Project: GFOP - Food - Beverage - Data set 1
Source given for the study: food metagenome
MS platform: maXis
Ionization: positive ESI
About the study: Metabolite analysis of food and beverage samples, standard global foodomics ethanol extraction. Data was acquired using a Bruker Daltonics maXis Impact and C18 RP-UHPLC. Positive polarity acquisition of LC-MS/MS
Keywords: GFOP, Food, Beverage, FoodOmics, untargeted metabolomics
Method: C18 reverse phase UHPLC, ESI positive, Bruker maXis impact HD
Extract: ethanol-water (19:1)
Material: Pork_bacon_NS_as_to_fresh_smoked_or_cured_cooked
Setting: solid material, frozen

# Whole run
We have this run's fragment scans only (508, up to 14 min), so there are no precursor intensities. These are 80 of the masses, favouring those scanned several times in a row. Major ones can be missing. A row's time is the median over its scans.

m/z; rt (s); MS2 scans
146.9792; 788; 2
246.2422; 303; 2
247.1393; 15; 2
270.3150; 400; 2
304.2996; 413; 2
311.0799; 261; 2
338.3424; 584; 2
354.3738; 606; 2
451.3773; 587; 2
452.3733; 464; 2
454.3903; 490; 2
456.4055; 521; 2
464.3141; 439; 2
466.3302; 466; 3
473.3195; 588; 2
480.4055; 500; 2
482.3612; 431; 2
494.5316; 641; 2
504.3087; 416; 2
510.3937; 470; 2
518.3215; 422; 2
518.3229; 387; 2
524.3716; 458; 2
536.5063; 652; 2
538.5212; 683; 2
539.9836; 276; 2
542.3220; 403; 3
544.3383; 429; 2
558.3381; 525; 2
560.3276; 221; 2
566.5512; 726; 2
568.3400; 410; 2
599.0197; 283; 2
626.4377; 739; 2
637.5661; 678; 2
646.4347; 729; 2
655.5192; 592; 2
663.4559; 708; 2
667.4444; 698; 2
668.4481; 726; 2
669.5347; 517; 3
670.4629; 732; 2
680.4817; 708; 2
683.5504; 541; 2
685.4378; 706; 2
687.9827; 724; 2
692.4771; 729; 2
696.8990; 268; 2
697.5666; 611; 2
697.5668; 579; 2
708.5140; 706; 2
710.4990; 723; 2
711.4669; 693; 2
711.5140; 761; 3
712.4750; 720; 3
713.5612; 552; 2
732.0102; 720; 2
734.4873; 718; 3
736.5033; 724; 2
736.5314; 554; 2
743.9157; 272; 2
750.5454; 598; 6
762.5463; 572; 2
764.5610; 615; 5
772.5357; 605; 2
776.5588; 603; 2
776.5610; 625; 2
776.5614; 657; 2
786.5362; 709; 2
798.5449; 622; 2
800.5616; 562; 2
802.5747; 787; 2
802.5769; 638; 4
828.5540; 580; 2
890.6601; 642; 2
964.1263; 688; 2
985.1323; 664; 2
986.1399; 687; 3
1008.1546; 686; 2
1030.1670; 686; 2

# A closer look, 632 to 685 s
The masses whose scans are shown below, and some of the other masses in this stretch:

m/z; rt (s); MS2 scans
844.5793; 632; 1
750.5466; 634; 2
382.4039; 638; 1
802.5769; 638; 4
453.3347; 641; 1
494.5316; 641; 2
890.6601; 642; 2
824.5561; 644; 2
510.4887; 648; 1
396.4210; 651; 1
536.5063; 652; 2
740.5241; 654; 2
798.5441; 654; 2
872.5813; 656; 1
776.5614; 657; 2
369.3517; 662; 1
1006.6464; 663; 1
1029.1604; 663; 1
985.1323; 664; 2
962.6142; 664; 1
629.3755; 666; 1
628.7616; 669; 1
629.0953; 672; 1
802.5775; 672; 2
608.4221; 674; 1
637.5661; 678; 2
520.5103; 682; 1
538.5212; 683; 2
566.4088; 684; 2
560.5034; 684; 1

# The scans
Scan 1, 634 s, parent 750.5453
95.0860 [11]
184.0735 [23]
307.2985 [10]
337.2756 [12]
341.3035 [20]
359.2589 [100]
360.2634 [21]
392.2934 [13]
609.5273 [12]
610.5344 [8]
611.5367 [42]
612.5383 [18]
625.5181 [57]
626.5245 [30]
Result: Ion formula C43H77NO7P+; adduct and structure open. Estimated probability 0.96. Likely class: Glycerophospholipids.
Peak formulas, by exact mass: 95.0860 C7H11+; 184.0735 C5H15NO4P+; 307.2985 C21H39O+; 337.2756 C24H35N+•; 341.3035 C21H41O3+; 611.5367 C41H71O3+; 626.5245 C37H73NO4P+

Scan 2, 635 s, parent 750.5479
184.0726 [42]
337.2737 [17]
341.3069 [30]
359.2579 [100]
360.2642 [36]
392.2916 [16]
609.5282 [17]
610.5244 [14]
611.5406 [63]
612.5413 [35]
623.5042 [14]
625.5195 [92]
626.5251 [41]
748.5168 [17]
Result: Ion formula C43H77NO7P+; adduct and structure open. Estimated probability 0.96.
Peak formulas, by exact mass: 184.0726 C5H15NO4P+; 337.2737 C21H37O3+; 341.3069 C24H39N+•; 359.2579 C23H35O3+; 611.5406 C41H71O3+; 612.5413 C41H72O3+•; 623.5042 C41H67O4+; 625.5195 C41H69O4+

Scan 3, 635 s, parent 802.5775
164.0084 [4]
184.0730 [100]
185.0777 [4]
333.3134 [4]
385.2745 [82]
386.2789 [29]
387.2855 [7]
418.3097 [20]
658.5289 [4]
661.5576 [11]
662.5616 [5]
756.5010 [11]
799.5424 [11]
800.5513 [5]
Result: Ion formula C47H81NO7P+; adduct and structure open. Estimated probability 0.99.
Peak formulas, by exact mass: 184.0730 C5H15NO4P+; 387.2855 C25H39O3+; 418.3097 C29H40NO+; 658.5289 C41H73NO3P+; 756.5010 C45H73O7P+•

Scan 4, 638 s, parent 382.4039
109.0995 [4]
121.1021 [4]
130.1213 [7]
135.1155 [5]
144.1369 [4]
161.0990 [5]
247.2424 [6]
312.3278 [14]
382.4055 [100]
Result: Ion formula probably C25H52NO+. A better scan would help confirm this.

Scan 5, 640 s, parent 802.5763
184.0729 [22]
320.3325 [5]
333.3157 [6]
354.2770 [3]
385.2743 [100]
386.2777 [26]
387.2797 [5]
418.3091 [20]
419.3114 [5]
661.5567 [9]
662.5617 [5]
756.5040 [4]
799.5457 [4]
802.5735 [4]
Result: Ion formula C47H81NO7P+; adduct and structure open. Estimated probability 0.99.
Peak formulas, by exact mass: 184.0729 C5H15NO4P+; 333.3157 C23H41O+; 661.5567 C45H73O3+; 662.5617 C41H77NO3P+; 802.5735 C47H81NO7P+ (precursor)

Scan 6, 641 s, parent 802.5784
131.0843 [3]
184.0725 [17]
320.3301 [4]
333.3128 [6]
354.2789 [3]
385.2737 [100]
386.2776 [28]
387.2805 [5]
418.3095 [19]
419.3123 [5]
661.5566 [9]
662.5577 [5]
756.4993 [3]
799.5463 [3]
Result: Ion formula C47H81NO7P+; adduct and structure open. Estimated probability 0.99.
Peak formulas, by exact mass: 184.0725 C5H15NO4P+; 320.3301 C22H42N+; 333.3128 C23H41O+; 385.2737 C25H37O3+; 418.3095 C29H40NO+; 661.5566 C45H73O3+

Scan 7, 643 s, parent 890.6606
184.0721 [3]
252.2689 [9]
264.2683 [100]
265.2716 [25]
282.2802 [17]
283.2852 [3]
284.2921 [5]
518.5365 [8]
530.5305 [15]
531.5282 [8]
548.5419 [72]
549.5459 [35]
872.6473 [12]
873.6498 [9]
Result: C48H92NO13+; most likely C48H91NO13 as [M+H]+. No structure assigned. Estimated probability 0.99. Likely class: Sphingolipids.
Peak formulas, by exact mass: 252.2689 C17H34N+; 264.2683 C18H34N+; 284.2921 C18H38NO+; 530.5305 C36H68NO+; 872.6473 C48H90NO12+

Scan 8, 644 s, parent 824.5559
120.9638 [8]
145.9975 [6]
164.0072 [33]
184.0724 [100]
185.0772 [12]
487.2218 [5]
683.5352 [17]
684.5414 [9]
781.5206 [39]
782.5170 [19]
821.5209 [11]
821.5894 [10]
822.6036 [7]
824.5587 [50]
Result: Ion formula probably C44H84KNO8P+. This ion alone may not settle the call. Estimated probability 0.66.
Peak formulas, by exact mass: 487.2218 C22H41KO7P+; 683.5352 C42H76KO4+; 824.5587 C44H84KNO8P+ (precursor)

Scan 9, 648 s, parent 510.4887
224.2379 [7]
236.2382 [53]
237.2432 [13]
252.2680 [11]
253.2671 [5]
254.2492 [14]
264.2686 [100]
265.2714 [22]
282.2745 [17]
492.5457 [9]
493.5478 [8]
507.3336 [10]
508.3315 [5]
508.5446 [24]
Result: Ion formula C32H64NO3+; adduct and structure open. A better scan would help confirm this.

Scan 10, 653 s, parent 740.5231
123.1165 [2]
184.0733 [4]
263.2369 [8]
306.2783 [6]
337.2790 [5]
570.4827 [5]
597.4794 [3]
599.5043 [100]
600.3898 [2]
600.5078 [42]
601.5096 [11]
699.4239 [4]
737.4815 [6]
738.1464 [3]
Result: Lipid: PE 36:4 (C41H74NO8P, [M+H]+).
Peak formulas, by exact mass: 263.2369 C18H31O+; 306.2783 C20H36NO+; 599.5043 C39H67O4+

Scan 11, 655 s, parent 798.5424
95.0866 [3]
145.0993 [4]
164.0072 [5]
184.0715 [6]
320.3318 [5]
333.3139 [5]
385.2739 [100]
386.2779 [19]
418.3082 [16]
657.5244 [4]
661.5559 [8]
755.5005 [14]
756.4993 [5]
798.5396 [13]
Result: A weak lead: PE O-40:7, C45H78NO7P, [M+Na]+. This ion alone may not settle the call. Estimated probability 0.52.
Peak formulas, by exact mass: 164.0072 C2H8NNaO4P+; 320.3318 C22H42N+; 333.3139 C23H41O+; 385.2739 C25H37O3+; 755.5005 C43H73NaO7P+; 798.5396 C45H78NNaO7P+ (precursor)

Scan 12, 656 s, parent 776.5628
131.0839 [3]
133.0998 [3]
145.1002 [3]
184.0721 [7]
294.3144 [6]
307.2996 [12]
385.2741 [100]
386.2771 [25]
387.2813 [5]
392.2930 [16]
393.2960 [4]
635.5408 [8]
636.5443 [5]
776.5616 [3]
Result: Appears at about the same time as scan 11, and together they fit one molecule, C45H78NO7P, as [M+Na]+ there and [M+H]+ here. So this ion is probably C45H79NO7P+.
Peak formulas, by exact mass: 184.0721 C5H15NO4P+; 294.3144 C20H40N+; 307.2996 C21H39O+; 385.2741 C25H37O3+; 635.5408 C43H71O3+; 636.5443 C39H75NO3P+; 776.5616 C45H79NO7P+ (precursor)

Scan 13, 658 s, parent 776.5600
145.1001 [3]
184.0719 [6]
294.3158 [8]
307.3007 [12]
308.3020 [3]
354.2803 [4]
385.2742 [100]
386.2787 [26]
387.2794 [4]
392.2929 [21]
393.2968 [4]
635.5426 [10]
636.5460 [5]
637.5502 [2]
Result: Comes out with scan 11, and together they fit one molecule, C45H78NO7P, as [M+Na]+ there and [M+H]+ here. That would make the ion C45H79NO7P+.
Peak formulas, by exact mass: 184.0719 C5H15NO4P+; 294.3158 C20H40N+; 385.2742 C25H37O3+; 636.5460 C39H75NO3P+

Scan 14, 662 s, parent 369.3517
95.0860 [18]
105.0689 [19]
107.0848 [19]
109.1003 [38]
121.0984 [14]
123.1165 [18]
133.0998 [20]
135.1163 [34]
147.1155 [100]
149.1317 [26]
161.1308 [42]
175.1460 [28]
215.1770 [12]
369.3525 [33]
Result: [M+H-2H2O]+ of C27H48O2; a weak lead is 5-beta-cholestan-3-beta,6-beta-diol, CC(C)CCCC(C)C1CCC2C3CC(O)C4CC(O)CCC4(C)C3CCC12C or something close to it. Estimated probability 0.67.
Peak formulas, by exact mass: 95.0860 C7H11+; 105.0689 C8H9+; 107.0848 C8H11+; 109.1003 C8H13+; 123.1165 C9H15+; 133.0998 C10H13+; 135.1163 C10H15+; 147.1155 C11H15+; 149.1317 C11H17+; 369.3525 C27H45+ (precursor)

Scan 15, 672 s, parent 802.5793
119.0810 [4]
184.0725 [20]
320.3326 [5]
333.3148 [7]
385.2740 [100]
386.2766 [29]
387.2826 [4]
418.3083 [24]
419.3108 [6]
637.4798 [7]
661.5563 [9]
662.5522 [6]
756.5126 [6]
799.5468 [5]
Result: Ion formula C47H81NO7P+; adduct and structure open. Estimated probability 0.99.
Peak formulas, by exact mass: 184.0725 C5H15NO4P+; 333.3148 C23H41O+; 385.2740 C25H37O3+; 661.5563 C45H73O3+

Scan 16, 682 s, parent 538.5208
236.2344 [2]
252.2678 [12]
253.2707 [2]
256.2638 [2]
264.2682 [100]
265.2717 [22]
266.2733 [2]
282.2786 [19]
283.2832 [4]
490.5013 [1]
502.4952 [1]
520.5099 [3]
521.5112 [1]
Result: Cer 18:1;O2/16:0, C34H67NO3, [M+H]+; ceramide by its class-specific fragments.
Peak formulas, by exact mass: 252.2678 C17H34N+; 264.2682 C18H34N+; 282.2786 C18H36NO+

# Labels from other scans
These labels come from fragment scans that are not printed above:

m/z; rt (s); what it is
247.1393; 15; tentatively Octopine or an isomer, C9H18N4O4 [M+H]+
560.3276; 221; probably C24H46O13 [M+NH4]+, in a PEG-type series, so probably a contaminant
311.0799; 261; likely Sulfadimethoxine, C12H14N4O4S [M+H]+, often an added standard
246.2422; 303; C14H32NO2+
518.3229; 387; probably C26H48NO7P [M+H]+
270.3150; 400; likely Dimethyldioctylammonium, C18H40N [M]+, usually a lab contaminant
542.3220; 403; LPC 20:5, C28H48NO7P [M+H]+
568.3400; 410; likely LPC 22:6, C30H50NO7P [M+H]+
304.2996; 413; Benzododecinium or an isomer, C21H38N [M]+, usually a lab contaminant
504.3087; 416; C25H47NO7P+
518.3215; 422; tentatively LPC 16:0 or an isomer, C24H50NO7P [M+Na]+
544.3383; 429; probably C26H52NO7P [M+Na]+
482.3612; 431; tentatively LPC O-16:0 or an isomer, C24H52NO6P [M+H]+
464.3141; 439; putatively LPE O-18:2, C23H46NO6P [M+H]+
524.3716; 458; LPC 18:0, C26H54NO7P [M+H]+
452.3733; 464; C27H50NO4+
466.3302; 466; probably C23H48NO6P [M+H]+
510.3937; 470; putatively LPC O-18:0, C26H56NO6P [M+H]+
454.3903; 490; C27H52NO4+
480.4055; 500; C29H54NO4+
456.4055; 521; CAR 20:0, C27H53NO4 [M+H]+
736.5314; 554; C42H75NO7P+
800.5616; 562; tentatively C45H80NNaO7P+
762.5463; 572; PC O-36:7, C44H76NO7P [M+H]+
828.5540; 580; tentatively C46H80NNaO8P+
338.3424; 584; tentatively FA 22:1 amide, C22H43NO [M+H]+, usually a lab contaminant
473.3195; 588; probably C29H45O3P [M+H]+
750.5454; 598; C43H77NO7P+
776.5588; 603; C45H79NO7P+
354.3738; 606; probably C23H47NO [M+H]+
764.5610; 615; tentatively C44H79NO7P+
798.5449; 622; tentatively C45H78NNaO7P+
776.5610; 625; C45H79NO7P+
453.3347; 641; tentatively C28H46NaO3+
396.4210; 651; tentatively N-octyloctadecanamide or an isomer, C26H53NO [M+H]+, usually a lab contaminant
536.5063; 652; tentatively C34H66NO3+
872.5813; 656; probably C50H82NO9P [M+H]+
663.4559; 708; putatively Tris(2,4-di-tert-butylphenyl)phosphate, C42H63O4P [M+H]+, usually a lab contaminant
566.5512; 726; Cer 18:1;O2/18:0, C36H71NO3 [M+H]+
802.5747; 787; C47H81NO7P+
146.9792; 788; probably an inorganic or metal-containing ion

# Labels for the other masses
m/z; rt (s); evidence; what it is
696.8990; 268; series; likely a PEG-type polymer or detergent, in a series with steps of C2H4O
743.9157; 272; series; likely a PEG-type polymer or detergent, in a series with steps of C2H4O
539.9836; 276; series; likely a PEG-type polymer or detergent, in a series with steps of C2H4O
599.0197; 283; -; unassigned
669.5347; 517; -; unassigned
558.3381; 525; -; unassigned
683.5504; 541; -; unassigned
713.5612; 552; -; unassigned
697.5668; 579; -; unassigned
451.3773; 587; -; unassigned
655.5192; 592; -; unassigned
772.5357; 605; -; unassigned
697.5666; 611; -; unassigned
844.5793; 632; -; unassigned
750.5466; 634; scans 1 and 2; C43H77NO7P+
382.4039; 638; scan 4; tentatively C25H52NO+
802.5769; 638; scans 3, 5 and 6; C47H81NO7P+
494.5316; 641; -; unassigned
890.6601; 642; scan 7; probably C48H91NO13 [M+H]+
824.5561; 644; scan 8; tentatively C44H84KNO8P+
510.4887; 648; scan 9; probably C32H64NO3+
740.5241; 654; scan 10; PE 36:4, C41H74NO8P [M+H]+
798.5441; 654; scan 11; tentatively PE O-40:7, C45H78NO7P [M+Na]+
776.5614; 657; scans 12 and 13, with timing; probably [M+H]+ of the molecule that gives 798.5441 (tentatively PE O-40:7)
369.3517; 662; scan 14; tentatively 5-beta-cholestan-3-beta,6-beta-diol or an isomer, C27H48O2 [M+H-2H2O]+
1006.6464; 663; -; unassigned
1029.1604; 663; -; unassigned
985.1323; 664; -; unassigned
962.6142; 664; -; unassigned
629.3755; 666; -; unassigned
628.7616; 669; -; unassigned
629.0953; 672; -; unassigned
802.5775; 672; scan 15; C47H81NO7P+
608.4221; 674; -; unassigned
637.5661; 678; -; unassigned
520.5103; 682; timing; probably [M+H-H2O]+ of the molecule that gives 538.5212 (Cer 18:1;O2/16:0)
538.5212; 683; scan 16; Cer 18:1;O2/16:0, C34H67NO3 [M+H]+
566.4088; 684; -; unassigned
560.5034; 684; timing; probably [M+Na]+ of the molecule that gives 538.5212 (Cer 18:1;O2/16:0)
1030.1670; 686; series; likely a PEG-type polymer or detergent, in a series with steps of C2H4O
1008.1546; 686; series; likely a PEG-type polymer or detergent, in a series with steps of C2H4O
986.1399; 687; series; likely a PEG-type polymer or detergent, in a series with steps of C2H4O
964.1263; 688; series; likely a PEG-type polymer or detergent, in a series with steps of C2H4O
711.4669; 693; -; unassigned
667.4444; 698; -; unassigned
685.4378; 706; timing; probably [M+Na]+ of the molecule that gives 663.4559 (putatively Tris(2,4-di-tert-butylphenyl)phosphate), usually a lab contaminant
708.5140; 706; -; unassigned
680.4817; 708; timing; probably [M+NH4]+ of the molecule that gives 663.4559 (putatively Tris(2,4-di-tert-butylphenyl)phosphate), usually a lab contaminant
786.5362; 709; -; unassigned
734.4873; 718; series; likely a PEG-type polymer or detergent, in a series with steps of C2H4O
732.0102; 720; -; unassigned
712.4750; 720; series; likely a PEG-type polymer or detergent, in a series with steps of C2H4O
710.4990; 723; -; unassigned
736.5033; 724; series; likely a PEG-type polymer or detergent, in a series with steps of C2H4O
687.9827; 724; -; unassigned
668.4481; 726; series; likely a PEG-type polymer or detergent, in a series with steps of C2H4O
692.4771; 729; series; likely a PEG-type polymer or detergent, in a series with steps of C2H4O
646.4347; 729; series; likely a PEG-type polymer or detergent, in a series with steps of C2H4O
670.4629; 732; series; likely a PEG-type polymer or detergent, in a series with steps of C2H4O
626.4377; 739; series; likely a PEG-type polymer or detergent, in a series with steps of C2H4O
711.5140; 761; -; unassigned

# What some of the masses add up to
- At 654 s, 2 masses probably come from one molecule, tentatively PE O-40:7 (C45H78NO7P): 798.5441 [M+Na]+ and 776.5614 [M+H]+.
- At 683 s, 3 masses probably come from one molecule, Cer 18:1;O2/16:0 (C34H67NO3): 538.5212 [M+H]+, 560.5034 [M+Na]+ and 520.5103 [M+H-H2O]+.
- At 708 s, 3 masses probably come from one molecule, putatively Tris(2,4-di-tert-butylphenyl)phosphate (C42H63O4P), usually a lab contaminant: 663.4559 [M+H]+, 685.4378 [M+Na]+ and 680.4817 [M+NH4]+.